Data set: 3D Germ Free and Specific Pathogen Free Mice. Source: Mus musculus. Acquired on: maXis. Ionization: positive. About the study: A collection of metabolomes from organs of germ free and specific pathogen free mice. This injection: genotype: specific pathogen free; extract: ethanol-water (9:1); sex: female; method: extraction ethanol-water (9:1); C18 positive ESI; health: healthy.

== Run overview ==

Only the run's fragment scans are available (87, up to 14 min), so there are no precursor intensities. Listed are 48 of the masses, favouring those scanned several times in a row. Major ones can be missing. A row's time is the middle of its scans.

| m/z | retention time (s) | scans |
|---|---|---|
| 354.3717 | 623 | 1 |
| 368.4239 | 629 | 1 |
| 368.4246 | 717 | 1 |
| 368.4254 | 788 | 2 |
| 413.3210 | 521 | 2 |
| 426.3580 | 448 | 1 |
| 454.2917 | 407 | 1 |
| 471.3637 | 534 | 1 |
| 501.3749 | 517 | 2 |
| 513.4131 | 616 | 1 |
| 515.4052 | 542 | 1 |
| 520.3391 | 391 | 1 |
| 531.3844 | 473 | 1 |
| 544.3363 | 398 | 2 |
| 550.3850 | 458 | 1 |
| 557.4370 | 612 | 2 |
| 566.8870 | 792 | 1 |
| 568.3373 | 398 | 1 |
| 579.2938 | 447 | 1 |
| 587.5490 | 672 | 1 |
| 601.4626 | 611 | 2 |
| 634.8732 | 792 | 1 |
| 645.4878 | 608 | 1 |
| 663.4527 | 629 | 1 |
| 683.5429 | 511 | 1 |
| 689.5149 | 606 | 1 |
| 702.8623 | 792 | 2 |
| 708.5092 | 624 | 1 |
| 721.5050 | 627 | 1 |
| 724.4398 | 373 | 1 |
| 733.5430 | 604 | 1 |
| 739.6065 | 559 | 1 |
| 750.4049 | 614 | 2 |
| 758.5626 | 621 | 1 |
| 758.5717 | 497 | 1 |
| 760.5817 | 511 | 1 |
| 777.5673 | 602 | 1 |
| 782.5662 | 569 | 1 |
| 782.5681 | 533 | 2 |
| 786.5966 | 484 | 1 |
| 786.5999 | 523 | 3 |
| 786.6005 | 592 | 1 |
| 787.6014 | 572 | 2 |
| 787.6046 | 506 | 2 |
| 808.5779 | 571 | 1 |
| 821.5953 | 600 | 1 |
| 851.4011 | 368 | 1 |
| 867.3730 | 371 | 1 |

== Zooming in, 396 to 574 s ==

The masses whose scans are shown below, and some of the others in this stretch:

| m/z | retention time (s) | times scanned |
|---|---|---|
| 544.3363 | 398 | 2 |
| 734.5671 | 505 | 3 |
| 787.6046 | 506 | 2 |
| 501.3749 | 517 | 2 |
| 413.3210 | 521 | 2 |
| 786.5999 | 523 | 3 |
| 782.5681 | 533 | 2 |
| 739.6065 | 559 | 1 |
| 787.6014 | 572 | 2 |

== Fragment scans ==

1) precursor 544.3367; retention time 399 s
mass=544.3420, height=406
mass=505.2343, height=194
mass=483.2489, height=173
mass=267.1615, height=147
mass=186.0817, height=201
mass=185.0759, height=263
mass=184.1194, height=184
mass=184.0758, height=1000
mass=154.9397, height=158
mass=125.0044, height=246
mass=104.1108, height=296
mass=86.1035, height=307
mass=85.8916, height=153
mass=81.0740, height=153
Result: Ion formula C28H51NO7P+; adduct and structure open. A better scan would help confirm this. Much of the strong signal is not assigned to this ion.

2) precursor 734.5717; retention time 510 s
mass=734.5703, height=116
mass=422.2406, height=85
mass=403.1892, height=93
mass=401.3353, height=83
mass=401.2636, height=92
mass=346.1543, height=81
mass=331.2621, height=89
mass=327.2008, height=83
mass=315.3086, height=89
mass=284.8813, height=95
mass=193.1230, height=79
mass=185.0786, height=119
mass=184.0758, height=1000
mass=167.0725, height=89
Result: Tentatively the lipid PC 32:0 (C40H80NO8P, [M+H]+). Estimated probability 0.56.
Annotated peaks:
- 734.5703 precursor
- 331.2621 C22H35O2+
- 193.1230 C12H17O2+
- 184.0758 C12H10NO+

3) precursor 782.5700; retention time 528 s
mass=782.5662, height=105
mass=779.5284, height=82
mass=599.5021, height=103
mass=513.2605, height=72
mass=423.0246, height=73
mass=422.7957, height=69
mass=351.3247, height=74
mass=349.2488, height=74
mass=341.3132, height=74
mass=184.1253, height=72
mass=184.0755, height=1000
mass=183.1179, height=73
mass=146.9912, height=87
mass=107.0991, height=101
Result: Probably PC 36:4, C44H80NO8P, as [M+H]+. Estimated probability 0.75.
Annotated peaks:
- 782.5662 precursor
- 599.5021 C39H67O4+
- 513.2605 C26H42O8P+
- 351.3247 C23H43O2+
- 349.2488 C18H38O4P+
- 184.0755 C12H10NO+
- 183.1179 C14H15+

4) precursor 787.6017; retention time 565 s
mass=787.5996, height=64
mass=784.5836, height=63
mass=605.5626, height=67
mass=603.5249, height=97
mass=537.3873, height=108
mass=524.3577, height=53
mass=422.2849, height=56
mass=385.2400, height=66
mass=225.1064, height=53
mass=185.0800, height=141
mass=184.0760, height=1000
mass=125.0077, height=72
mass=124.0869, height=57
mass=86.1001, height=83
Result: Best ion formula, uncertain: C44H85NO8P+. What was isolated is the M+1 isotope of that ion. Estimated probability 0.88.

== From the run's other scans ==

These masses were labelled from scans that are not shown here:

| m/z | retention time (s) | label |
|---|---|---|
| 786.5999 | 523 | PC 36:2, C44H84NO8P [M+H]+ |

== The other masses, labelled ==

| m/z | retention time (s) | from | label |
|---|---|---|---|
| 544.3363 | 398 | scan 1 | probably C28H51NO7P+ (the spectrum may be mixed) |
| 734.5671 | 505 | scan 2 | tentatively PC 32:0, C40H80NO8P [M+H]+ |
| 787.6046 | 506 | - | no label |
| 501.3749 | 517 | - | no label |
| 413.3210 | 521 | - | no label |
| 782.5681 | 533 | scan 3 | likely PC 36:4, C44H80NO8P [M+H]+ |
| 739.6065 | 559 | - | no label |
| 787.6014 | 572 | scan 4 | perhaps an isotope peak of C44H85NO8P+ |